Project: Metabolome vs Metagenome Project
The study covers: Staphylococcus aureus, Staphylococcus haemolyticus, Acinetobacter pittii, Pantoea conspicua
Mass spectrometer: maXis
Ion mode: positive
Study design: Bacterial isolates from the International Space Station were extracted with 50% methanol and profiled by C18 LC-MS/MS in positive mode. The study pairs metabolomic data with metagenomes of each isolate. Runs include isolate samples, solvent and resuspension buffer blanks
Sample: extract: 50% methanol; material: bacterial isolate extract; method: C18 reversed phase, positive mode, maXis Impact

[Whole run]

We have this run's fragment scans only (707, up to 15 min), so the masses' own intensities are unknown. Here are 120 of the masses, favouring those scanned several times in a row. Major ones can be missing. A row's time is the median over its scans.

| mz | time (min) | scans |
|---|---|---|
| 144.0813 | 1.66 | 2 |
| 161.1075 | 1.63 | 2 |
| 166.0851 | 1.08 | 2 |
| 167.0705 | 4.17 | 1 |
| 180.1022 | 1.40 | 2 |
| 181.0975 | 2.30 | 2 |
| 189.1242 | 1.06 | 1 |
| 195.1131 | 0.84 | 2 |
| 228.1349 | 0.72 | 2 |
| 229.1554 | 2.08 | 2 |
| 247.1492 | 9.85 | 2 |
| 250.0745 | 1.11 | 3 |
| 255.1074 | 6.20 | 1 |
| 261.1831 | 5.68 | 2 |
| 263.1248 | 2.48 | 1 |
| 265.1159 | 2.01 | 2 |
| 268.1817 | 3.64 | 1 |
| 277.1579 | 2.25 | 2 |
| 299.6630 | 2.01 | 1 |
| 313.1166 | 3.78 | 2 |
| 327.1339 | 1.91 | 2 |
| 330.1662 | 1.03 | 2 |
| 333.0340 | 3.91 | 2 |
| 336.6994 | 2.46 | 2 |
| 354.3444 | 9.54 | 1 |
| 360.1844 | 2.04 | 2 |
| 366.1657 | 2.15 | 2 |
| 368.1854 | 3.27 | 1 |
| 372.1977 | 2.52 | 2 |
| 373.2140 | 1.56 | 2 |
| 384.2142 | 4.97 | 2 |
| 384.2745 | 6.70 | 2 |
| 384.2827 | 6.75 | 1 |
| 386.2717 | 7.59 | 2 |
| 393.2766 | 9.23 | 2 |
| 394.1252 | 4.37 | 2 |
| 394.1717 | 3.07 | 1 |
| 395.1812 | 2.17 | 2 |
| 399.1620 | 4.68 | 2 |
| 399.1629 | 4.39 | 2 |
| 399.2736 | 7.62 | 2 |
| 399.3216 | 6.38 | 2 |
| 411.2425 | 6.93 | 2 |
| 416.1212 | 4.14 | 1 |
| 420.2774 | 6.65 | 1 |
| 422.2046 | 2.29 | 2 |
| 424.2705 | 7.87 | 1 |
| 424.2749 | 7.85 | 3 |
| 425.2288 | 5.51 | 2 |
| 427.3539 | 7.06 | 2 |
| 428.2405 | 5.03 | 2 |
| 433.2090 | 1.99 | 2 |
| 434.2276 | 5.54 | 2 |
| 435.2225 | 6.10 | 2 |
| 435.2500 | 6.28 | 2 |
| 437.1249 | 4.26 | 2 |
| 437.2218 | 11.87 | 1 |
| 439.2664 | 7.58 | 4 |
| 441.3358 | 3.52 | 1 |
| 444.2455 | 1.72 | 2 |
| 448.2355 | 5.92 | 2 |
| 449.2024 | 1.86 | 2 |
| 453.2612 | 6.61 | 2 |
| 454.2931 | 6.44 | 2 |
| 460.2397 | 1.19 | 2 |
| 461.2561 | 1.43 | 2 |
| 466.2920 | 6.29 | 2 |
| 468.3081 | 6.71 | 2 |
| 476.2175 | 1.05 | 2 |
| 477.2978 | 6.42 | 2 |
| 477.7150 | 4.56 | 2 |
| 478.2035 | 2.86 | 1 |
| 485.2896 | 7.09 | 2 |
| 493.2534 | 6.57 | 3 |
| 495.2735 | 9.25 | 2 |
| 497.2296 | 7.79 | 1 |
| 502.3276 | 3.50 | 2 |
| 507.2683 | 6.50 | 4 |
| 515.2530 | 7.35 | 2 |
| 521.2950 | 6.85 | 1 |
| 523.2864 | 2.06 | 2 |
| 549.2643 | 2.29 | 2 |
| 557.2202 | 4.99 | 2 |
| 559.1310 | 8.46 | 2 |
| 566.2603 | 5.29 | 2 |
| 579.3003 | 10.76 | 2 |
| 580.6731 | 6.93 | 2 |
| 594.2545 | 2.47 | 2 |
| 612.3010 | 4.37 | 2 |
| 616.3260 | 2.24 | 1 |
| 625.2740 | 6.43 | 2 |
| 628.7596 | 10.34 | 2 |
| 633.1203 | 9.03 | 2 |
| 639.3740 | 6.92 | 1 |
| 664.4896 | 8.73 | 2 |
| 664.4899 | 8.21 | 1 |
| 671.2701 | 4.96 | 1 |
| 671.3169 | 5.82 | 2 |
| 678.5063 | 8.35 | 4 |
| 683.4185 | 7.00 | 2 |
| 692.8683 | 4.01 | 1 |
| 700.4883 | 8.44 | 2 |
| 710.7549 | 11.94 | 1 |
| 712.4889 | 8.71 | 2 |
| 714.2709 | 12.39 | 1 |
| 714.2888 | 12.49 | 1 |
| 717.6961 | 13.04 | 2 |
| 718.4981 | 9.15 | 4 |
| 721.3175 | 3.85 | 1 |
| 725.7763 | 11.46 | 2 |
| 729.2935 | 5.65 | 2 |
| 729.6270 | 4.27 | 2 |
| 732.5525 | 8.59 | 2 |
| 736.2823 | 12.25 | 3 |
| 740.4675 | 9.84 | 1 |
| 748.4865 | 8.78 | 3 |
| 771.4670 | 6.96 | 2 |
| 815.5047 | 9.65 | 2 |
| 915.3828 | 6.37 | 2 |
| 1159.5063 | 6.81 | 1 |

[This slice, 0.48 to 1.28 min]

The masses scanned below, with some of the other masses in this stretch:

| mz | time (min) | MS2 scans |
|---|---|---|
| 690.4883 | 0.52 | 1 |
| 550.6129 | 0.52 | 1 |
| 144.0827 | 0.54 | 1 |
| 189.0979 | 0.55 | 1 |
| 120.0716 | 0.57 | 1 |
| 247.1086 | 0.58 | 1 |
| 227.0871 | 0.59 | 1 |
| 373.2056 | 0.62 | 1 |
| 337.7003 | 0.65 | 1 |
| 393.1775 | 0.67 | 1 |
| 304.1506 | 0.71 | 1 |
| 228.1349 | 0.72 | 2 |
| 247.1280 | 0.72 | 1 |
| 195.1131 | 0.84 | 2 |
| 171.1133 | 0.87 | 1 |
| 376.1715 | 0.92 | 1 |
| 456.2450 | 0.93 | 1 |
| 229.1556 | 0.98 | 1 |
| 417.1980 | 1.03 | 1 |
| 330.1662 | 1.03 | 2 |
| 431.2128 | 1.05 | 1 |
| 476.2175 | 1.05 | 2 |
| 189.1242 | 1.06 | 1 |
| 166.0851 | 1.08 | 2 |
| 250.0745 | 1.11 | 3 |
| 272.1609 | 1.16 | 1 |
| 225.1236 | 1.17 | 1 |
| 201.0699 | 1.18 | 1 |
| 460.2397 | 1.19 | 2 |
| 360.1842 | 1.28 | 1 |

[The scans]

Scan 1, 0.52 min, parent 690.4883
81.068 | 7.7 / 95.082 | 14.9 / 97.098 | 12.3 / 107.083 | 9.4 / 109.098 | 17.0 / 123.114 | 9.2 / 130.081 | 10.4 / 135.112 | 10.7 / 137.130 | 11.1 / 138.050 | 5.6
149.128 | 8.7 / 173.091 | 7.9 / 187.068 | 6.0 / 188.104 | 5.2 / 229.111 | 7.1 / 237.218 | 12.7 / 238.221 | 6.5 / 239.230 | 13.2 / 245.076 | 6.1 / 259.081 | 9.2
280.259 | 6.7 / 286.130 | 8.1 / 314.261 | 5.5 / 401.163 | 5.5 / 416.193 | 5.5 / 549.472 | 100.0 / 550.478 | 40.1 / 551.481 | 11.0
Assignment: Low-mass fragments fit 173.091 C7H13N2O3+, 149.128 C6H17N2O2+, 135.112 C5H15N2O2+. Formula: undetermined. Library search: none.

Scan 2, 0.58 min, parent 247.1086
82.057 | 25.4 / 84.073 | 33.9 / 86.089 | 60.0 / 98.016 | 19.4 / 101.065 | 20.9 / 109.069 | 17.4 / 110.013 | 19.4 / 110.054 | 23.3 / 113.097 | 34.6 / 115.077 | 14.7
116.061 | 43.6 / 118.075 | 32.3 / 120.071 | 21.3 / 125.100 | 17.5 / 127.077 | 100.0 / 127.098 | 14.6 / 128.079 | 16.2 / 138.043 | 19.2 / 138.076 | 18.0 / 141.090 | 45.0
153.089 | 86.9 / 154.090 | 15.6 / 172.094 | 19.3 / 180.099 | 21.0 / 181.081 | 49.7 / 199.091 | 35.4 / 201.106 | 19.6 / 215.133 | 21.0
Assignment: Formula: undetermined. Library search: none.

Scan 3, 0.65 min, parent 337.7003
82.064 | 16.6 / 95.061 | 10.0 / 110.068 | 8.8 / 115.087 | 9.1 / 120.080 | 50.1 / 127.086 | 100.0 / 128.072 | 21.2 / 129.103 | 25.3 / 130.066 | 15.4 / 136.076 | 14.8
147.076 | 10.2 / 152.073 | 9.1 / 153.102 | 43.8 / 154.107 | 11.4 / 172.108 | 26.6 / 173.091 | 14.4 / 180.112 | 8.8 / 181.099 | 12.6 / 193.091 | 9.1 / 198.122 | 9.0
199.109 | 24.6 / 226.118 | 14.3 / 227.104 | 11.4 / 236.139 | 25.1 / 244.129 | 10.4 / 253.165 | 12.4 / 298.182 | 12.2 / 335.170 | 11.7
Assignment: Low-mass fragments fit 136.076 C8H10NO+, 130.066 C9H8N+, 129.103 C6H13N2O+, 120.080 C8H10N+, 115.087 C5H11N2O+, 82.064 C5H8N+. Formula: undetermined. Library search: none.

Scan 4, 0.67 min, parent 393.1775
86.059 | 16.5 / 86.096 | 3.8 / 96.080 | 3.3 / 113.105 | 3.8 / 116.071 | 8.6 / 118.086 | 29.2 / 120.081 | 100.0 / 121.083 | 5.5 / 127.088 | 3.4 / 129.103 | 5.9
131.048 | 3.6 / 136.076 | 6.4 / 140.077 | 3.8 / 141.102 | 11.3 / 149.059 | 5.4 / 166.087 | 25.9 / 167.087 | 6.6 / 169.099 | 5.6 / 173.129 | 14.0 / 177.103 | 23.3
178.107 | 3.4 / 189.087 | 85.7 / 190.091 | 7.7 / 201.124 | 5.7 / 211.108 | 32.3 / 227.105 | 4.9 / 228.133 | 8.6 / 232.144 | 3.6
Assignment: Ion C18H25N4O6+, likely [M+H]+ of C18H24N4O6; structure open. Estimated probability 0.79.
Assigned peaks: 228.133 C10H18N3O3+ | 211.108 C10H15N2O3+ | 201.124 C9H17N2O3+ | 189.087 C7H13N2O4+ | 173.129 C8H17N2O2+ | 166.087 C9H12NO2+ | 149.059 C9H9O2+ | 141.102 C7H13N2O+ | 136.076 C8H10NO+ | 129.103 C6H13N2O+ | 120.081 C8H10N+ | 118.086 C5H12NO2+ | 116.071 C5H10NO2+ | 86.059 C4H8NO+

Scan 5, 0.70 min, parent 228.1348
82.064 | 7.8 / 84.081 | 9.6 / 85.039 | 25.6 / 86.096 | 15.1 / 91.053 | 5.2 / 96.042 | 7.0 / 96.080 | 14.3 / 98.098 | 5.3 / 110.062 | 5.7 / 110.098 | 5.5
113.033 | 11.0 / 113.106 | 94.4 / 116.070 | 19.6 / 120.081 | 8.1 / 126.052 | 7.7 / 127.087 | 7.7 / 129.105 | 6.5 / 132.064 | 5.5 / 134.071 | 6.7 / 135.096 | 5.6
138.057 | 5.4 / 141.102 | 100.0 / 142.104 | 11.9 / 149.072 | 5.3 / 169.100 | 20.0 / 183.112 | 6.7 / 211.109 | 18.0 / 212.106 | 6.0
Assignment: Ion C10H18N3O3+, likely [M+H]+ of C10H17N3O3; structure open. Estimated probability 0.94.
Assigned peaks: 183.112 C9H15N2O2+ (CH3NO lost) | 141.102 C7H13N2O+ (C3H5NO2 lost) | 134.071 C7H8N3+ | 127.087 C6H11N2O+ | 120.081 C8H10N+ | 116.070 C5H10NO2+ | 113.106 C6H13N2+ | 96.080 C6H10N+ | 86.096 C5H12N+ | 85.039 C3H5N2O+ | 84.081 C5H10N+ | 82.064 C5H8N+
Candidates for C10H17N3O3 [M+H]+, with the chance of each: 0.13 CC(C)CC1NC(=O)C(CC(N)=O)NC1=O | 0.13 Cordycedipeptide A, CCC(C)C1NC(=O)C(CC(N)=O)NC1=O | 0.74 none of these

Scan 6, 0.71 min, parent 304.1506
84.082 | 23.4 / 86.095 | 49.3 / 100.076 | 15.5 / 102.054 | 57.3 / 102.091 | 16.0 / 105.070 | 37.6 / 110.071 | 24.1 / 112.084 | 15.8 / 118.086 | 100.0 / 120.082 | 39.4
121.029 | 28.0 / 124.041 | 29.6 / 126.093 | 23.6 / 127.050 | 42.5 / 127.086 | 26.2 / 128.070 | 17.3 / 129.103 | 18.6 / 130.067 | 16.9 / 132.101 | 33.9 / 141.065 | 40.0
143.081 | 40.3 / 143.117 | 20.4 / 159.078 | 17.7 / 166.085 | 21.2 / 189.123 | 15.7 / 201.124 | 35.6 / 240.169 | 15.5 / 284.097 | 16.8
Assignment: Tentative composition C12H22N3O6+. Estimated probability 0.61.
Assigned peaks: 201.124 C9H17N2O3+ | 189.123 C8H17N2O3+ | 143.117 C7H15N2O+ | 143.081 C6H11N2O2+ | 141.065 C6H9N2O2+ | 132.101 C6H14NO2+ | 128.070 C6H10NO2+ | 127.086 C6H11N2O+ | 127.050 C5H7N2O2+ | 121.029 C7H5O2+ | 118.086 C5H12NO2+ | 110.071 C5H8N3+ | 105.070 C8H9+ | 102.091 C5H12NO+ | 100.076 C5H10NO+ | 86.095 C5H12N+
Candidates for C12H21N3O6 [M+H]+, with the chance of each: 0.07 Asp-Gly-Ile, CCC(C)C(NC(=O)CNC(=O)C(N)CC(=O)O)C(=O)O | 0.05 Gly-Glu-Val, CC(C)C(NC(=O)C(CCC(=O)O)NC(=O)CN)C(=O)O | 0.05 Glu-Gly-Val, CC(C)C(NC(=O)CNC(=O)C(N)CCC(=O)O)C(=O)O | 0.03 Gly-Asp-Ile, CCC(C)C(NC(=O)C(CC(=O)O)NC(=O)CN)C(=O)O | 0.80 none of these

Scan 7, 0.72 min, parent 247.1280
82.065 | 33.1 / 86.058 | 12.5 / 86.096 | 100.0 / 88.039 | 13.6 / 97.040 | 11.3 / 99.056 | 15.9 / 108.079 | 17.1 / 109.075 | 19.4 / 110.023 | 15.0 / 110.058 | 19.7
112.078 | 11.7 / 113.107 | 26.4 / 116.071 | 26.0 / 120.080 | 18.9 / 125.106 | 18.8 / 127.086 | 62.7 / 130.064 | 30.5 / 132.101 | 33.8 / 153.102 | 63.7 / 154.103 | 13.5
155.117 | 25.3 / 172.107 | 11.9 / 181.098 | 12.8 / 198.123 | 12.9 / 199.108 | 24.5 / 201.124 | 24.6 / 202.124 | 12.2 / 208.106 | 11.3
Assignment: Tentative composition C10H19N2O5+. Estimated probability 0.57.
Assigned peaks: 201.124 C9H17N2O3+ (CH2O2 lost) | 199.108 C9H15N2O3+ (CH4O2 lost) | 181.098 C9H13N2O2+ | 155.117 C8H15N2O+ (C2H4O4 lost) | 153.102 C8H13N2O+ (C2H6O4 lost) | 132.101 C6H14NO2+ | 130.064 C9H8N+ | 127.086 C6H11N2O+ | 125.106 C7H13N2+ | 120.080 C8H10N+ | 116.071 C5H10NO2+ | 113.107 C6H13N2+ | 110.023 C5H4NO2+ | 109.075 C6H9N2+ | 99.056 C4H7N2O+ | 97.040 C4H5N2O+ | 88.039 C3H6NO2+ | 86.096 C5H12N+ | 82.065 C5H8N+

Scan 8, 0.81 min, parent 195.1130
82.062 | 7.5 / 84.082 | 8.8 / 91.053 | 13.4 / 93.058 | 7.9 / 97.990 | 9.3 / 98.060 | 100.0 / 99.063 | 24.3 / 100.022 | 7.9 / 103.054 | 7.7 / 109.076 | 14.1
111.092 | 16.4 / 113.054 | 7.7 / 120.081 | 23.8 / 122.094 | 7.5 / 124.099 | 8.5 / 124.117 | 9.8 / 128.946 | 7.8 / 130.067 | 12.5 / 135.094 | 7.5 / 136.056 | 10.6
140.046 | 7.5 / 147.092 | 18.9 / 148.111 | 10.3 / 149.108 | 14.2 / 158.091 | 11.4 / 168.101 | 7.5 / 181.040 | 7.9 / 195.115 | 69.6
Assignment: The ion at 98.060 would be the monomer if this is a proton-bound dimer. Precursor loses CH2O2 to 149.108, C2H5NO2 to 120.081. Ranked ion formulas (unconfirmed): C10H15N2O2+ 0.88. If right, neutral C10H14N2O2, [M+H]+. Assuming C10H15N2O2+: fragments: 168.101 C9H14NO2+, 147.092 C9H11N2+, 120.081 C8H10N+, 111.092 C6H11N2+, 109.076 C6H9N2+, 103.054 C8H7+, 98.060 C5H8NO+, 91.053 C7H7+. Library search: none.

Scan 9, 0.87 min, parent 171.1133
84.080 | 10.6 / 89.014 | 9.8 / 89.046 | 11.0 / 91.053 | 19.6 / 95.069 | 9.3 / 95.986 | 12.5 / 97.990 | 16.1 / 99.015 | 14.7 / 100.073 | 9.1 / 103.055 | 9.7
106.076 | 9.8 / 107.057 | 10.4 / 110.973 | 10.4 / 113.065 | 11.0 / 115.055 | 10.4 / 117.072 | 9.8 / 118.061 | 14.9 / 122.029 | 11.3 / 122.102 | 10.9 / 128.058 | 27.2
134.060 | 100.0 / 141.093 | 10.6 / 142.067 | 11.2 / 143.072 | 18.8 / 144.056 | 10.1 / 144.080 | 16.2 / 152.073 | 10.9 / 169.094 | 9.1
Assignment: Tentative composition C8H15N2O2+. Much of the strong signal is not assigned to this ion.

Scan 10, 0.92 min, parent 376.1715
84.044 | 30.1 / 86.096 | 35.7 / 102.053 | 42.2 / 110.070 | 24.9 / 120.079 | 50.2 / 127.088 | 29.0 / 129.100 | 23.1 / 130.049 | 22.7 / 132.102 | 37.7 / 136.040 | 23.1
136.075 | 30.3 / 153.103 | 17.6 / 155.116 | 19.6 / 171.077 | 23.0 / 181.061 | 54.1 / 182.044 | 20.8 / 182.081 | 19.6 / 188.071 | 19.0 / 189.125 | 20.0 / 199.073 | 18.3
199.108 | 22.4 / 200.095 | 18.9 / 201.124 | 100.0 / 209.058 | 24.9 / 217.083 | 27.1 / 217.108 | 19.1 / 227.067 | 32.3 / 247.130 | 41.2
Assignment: Tentative composition C15H26N3O8+. Estimated probability 0.57.
Assigned peaks: 247.130 C10H19N2O5+ | 227.067 C9H11N2O5+ | 217.108 C10H17O5+ | 217.083 C8H13N2O5+ | 201.124 C9H17N2O3+ | 200.095 C12H12N2O+• | 199.108 C9H15N2O3+ | 199.073 C11H9N3O+• | 189.125 C11H15N3+• | 188.071 C11H10NO2+ | 182.081 C9H12NO3+ | 182.044 C8H8NO4+ | 181.061 C8H9N2O3+ | 171.077 C7H11N2O3+ | 153.103 C8H13N2O+ | 136.075 C8H10NO+ | 136.040 C7H6NO2+ | 132.102 C6H14NO2+ | 130.049 C5H8NO3+ | 86.096 C5H12N+ | 84.044 C4H6NO+
Candidates for C15H25N3O8 [M+H]+, with the chance of each: 0.19 Glu-Asp-Leu, CC(C)CC(NC(=O)C(CC(=O)O)NC(=O)C(N)CCC(=O)O)C(=O)O | 0.07 Glu-Asp-Ile, CCC(C)C(NC(=O)C(CC(=O)O)NC(=O)C(N)CCC(=O)O)C(=O)O | 0.04 Asp-Glu-Leu, CC(C)CC(NC(=O)C(CCC(=O)O)NC(=O)C(N)CC(=O)O)C(=O)O | 0.04 Asp-Glu-Ile, CCC(C)C(NC(=O)C(CCC(=O)O)NC(=O)C(N)CC(=O)O)C(=O)O | 0.66 none of these

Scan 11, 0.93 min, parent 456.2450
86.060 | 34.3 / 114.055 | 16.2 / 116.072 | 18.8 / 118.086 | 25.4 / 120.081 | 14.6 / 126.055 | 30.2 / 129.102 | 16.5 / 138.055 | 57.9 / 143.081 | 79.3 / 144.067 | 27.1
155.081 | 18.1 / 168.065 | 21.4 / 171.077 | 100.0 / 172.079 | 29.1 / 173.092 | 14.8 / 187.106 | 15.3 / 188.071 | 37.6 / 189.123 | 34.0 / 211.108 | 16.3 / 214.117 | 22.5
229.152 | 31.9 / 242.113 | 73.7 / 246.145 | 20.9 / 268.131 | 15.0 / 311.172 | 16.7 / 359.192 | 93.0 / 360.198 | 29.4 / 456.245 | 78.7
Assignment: Low-mass fragments fit 138.055 C7H8NO2+, 129.102 C6H13N2O+, 126.055 C6H8NO2+, 120.081 C8H10N+, 118.086 C5H12NO2+, 114.055 C5H8NO2+, 86.060 C4H8NO+. Formula: undetermined. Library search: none.

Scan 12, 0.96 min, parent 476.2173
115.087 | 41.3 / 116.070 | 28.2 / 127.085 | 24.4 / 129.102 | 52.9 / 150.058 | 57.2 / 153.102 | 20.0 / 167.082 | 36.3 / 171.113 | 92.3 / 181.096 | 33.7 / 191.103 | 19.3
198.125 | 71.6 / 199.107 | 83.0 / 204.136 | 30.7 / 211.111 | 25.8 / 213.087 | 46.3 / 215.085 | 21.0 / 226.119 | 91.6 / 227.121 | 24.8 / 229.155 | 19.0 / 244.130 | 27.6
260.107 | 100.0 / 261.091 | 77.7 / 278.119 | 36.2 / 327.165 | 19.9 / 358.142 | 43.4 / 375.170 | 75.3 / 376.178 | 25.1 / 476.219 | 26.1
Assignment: Ion C19H34N5O7S+, likely [M+H]+ of C19H33N5O7S; structure open. Estimated probability 0.98.
Assigned peaks: 476.219 C19H34N5O7S+ precursor | 375.170 C15H27N4O5S+ | 358.142 C15H24N3O5S+ | 229.155 C11H21N2O3+ | 226.119 C10H16N3O3+ | 213.087 C9H13N2O4+ | 199.107 C9H15N2O3+ | 191.103 C7H15N2O4+ | 181.096 C9H13N2O2+ | 171.113 C8H15N2O2+ | 153.102 C8H13N2O+ | 150.058 C5H12NO2S+ | 129.102 C6H13N2O+ | 116.070 C5H10NO2+ | 115.087 C5H11N2O+
Candidates for C19H33N5O7S [M+H]+, with the chance of each: 0.18 CSCCC(NC(=O)C(CCC(N)=O)NC(=O)C1CCCN1C(=O)C(N)C(C)O)C(=O)O (in silico) | 0.82 none of these

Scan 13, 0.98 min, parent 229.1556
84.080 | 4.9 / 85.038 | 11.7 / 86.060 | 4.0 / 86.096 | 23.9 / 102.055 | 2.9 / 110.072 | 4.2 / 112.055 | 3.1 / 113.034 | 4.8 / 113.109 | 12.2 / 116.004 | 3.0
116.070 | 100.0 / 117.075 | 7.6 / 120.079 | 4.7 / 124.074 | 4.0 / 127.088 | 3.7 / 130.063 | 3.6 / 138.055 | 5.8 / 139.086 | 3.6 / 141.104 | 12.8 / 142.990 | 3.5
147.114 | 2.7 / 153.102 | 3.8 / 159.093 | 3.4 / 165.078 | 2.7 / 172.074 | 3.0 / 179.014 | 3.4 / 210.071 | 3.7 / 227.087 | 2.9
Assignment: Tentatively H-Ile-Pro-OH, CCC(C)C(N)C(=O)N1CCCC1C(=O)O or a related isomer (C11H20N2O3, [M+H]+). Estimated probability 0.58. Likely class: Carboxylic acids and derivatives.
Assigned peaks: 116.070 C5H10NO2+ | 113.034 C4H5N2O2+ | 86.096 C5H12N+ | 86.060 C4H8NO+ | 84.080 C5H10N+

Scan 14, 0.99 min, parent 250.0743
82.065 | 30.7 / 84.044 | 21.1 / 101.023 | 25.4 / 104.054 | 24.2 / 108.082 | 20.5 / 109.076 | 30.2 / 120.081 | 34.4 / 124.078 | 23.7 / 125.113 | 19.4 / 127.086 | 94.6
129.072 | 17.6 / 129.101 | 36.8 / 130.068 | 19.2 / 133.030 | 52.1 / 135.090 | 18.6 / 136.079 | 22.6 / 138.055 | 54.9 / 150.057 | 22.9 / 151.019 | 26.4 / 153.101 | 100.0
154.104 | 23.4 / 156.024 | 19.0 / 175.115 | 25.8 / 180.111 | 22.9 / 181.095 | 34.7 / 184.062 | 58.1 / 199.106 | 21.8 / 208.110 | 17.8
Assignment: Ion C9H16NO5S+, likely [M+H]+ of C9H15NO5S; structure open.

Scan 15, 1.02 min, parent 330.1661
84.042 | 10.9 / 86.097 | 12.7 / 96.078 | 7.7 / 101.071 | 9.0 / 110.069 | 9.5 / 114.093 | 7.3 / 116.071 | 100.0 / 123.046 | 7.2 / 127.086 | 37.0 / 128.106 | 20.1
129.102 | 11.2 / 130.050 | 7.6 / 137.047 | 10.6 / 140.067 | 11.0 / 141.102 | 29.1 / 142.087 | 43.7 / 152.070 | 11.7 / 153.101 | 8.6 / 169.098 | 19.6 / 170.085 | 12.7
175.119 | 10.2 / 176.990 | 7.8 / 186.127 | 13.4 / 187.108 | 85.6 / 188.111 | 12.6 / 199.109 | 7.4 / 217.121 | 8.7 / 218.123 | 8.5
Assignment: Ion C14H24N3O6+, likely [M+H]+ of C14H23N3O6; structure open. Estimated probability 0.71.
Assigned peaks: 199.109 C9H15N2O3+ | 187.108 C8H15N2O3+ | 186.127 C13H16N+ | 152.070 C8H10NO2+ | 142.087 C7H12NO2+ | 141.102 C7H13N2O+ | 137.047 C7H7NO2+• | 130.050 C5H8NO3+ | 129.102 C6H13N2O+ | 128.106 C7H14NO+ | 127.086 C6H11N2O+ | 116.071 C5H10NO2+ | 101.071 C4H9N2O+ | 86.097 C5H12N+
Candidates for C14H23N3O6 [M+H]+, with the chance of each: 0.21 Asp-Val-Pro, CC(C)C(NC(=O)C(N)CC(=O)O)C(=O)N1CCCC1C(=O)O | 0.79 none of these

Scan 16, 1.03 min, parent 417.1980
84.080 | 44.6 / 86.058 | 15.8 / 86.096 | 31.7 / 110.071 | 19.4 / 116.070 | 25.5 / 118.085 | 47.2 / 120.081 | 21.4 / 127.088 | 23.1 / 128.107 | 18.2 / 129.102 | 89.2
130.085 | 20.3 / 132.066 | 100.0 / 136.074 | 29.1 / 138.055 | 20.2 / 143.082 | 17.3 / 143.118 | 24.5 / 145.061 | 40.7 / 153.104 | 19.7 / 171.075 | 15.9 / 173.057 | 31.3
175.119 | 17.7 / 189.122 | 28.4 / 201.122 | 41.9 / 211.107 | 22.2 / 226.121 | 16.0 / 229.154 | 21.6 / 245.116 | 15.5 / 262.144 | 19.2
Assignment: Low-mass fragments fit 138.055 C7H8NO2+, 132.066 C5H10NO3+, 120.081 C8H10N+, 118.085 C5H12NO2+, 116.070 C5H10NO2+, 86.096 C5H12N+, 84.080 C5H10N+. Formula: undetermined. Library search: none.

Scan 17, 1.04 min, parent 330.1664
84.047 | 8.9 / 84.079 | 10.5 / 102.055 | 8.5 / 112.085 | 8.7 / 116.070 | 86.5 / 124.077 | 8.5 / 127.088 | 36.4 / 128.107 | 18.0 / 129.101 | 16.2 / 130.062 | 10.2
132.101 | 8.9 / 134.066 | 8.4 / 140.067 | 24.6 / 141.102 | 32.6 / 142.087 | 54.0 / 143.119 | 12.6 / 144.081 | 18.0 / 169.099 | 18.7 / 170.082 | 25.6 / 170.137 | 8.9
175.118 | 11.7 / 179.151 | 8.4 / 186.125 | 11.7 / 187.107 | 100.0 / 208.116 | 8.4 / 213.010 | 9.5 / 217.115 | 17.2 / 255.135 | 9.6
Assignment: Tentative composition C14H24N3O6+. Estimated probability 0.57.
Assigned peaks: 255.135 C12H19N2O4+ (C2H5NO2 lost) | 208.116 C8H18NO5+ | 187.107 C8H15N2O3+ | 170.082 C8H12NO3+ | 144.081 C10H10N+ | 141.102 C7H13N2O+ | 132.101 C6H14NO2+ | 128.107 C7H14NO+ | 116.070 C5H10NO2+ | 102.055 C4H8NO2+
Candidates for C14H23N3O6 [M+H]+, with the chance of each: 0.31 Asp-Val-Pro, CC(C)C(NC(=O)C(N)CC(=O)O)C(=O)N1CCCC1C(=O)O | 0.69 none of these

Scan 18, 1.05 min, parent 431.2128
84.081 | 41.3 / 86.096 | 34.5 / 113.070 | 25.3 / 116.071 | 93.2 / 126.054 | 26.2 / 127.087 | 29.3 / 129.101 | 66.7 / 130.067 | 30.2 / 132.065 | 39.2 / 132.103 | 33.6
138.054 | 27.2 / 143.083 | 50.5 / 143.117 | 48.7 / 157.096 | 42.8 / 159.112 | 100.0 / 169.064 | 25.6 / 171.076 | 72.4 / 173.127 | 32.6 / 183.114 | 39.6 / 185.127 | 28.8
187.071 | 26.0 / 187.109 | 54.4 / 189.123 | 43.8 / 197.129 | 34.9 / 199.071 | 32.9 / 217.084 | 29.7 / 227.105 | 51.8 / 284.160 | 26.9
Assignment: Tentative composition C18H31N4O8+. The call may need more than this one scan. Estimated probability 0.52.
Assigned peaks: 284.160 C13H22N3O4+ | 227.105 C13H13N3O+• | 217.084 C11H11N3O2+• | 199.071 C8H11N2O4+ | 197.129 C10H17N2O2+ | 189.123 C8H17N2O3+ | 187.071 C7H11N2O4+ | 183.114 C9H15N2O2+ | 173.127 C8H17N2O2+ | 171.076 C7H11N2O3+ | 169.064 C12H9O+ | 159.112 C7H15N2O2+ | 157.096 C7H13N2O2+ | 143.117 C7H15N2O+ | 138.054 C7H8NO2+ | 132.065 C5H10NO3+ | 129.101 C6H13N2O+ | 127.087 C6H11N2O+ | 126.054 C6H8NO2+ | 116.071 C5H10NO2+ | 113.070 C5H9N2O+ | 86.096 C5H12N+ | 84.081 C5H10N+

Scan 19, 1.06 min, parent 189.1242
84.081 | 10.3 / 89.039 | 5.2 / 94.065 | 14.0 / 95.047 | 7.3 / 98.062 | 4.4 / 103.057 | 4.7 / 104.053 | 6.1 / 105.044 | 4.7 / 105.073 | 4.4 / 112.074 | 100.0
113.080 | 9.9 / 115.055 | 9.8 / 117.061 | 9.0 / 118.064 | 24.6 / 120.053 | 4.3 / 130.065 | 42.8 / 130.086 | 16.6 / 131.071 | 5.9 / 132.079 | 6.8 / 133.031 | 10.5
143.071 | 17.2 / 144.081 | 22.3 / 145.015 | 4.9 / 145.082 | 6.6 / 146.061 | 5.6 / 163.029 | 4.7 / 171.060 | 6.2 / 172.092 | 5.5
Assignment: Tentative composition C8H17N2O3+.

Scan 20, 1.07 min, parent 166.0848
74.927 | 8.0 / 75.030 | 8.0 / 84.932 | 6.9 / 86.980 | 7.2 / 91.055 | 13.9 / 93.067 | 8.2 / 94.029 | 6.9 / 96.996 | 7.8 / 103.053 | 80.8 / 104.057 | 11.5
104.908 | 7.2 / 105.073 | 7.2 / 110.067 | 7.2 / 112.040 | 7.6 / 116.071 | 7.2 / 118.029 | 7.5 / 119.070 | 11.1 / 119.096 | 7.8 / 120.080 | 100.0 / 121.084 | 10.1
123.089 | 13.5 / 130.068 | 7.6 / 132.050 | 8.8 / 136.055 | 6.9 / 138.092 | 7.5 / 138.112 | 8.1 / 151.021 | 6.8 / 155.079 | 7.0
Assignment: Precursor loses CH2O2 to 120.080. Low-mass fragments fit 138.092 C8H12NO+, 120.080 C8H10N+, 119.070 C5H11O3+, 116.071 C5H10NO2+, 112.040 C5H6NO2+, 103.053 C8H7+, 94.029 C5H4NO+. Formula: undetermined. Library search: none.

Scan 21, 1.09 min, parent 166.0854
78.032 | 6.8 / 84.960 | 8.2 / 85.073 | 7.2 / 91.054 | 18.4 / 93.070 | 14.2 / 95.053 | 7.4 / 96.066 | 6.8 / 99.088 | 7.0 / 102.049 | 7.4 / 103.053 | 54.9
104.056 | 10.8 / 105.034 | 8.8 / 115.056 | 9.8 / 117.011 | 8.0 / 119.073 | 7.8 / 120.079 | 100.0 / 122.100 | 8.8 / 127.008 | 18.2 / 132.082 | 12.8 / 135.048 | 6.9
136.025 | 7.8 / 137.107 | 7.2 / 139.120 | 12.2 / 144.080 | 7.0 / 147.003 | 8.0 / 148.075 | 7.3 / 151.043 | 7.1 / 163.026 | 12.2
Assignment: Composition C9H12NO2+; not identified further.

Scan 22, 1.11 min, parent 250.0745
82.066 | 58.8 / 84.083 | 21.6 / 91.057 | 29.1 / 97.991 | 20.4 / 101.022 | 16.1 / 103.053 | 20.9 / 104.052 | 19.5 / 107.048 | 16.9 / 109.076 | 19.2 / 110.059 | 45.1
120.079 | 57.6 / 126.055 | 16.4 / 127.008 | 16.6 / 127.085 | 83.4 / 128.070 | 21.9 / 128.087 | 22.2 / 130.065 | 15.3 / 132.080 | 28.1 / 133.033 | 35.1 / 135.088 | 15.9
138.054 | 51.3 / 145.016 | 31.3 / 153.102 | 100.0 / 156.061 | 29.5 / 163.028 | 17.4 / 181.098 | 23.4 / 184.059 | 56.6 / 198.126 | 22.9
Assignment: Ion C9H16NO5S+, likely [M+H]+ of C9H15NO5S; structure open.

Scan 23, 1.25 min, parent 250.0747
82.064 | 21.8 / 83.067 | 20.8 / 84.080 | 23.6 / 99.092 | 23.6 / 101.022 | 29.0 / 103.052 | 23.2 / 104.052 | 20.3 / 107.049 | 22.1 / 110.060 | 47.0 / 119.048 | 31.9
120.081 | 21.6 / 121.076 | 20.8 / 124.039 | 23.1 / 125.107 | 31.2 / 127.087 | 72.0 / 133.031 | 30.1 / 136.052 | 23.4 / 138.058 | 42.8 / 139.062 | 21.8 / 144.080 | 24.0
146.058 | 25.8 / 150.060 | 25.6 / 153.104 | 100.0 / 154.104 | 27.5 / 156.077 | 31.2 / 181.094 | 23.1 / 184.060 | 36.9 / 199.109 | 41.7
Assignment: Ion C9H16NO5S+, likely [M+H]+ of C9H15NO5S; structure open.

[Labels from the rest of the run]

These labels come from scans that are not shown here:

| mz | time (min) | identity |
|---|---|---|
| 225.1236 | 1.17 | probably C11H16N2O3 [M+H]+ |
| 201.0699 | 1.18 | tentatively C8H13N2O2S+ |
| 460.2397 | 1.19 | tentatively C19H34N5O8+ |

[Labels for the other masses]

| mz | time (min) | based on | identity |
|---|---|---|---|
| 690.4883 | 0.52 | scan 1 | not assigned |
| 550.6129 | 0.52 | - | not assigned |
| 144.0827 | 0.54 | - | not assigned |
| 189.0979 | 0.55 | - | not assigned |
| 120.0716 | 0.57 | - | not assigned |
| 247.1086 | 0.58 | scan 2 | not assigned |
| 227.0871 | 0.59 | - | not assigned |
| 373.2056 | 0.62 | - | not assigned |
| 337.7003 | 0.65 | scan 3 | not assigned |
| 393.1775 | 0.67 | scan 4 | probably C18H24N4O6 [M+H]+ |
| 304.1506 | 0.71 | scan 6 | tentatively C12H22N3O6+ |
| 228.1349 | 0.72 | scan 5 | probably C10H17N3O3 [M+H]+ |
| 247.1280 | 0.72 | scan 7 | tentatively C10H19N2O5+ |
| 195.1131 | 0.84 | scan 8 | not assigned |
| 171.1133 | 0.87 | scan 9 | tentatively C8H15N2O2+ (the spectrum may be mixed) |
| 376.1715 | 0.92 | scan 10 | tentatively C15H26N3O8+ |
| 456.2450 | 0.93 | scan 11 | not assigned |
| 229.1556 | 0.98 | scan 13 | tentatively H-Ile-Pro-OH or an isomer, C11H20N2O3 [M+H]+ |
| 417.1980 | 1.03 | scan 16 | not assigned |
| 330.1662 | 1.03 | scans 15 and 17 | probably C14H23N3O6 [M+H]+ |
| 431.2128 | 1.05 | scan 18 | tentatively C18H31N4O8+ |
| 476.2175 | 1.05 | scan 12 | probably C19H33N5O7S [M+H]+ |
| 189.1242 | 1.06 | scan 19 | tentatively C8H17N2O3+ |
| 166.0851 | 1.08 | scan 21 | probably C9H12NO2+ |
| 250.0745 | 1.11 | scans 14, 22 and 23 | probably C9H15NO5S [M+H]+ |
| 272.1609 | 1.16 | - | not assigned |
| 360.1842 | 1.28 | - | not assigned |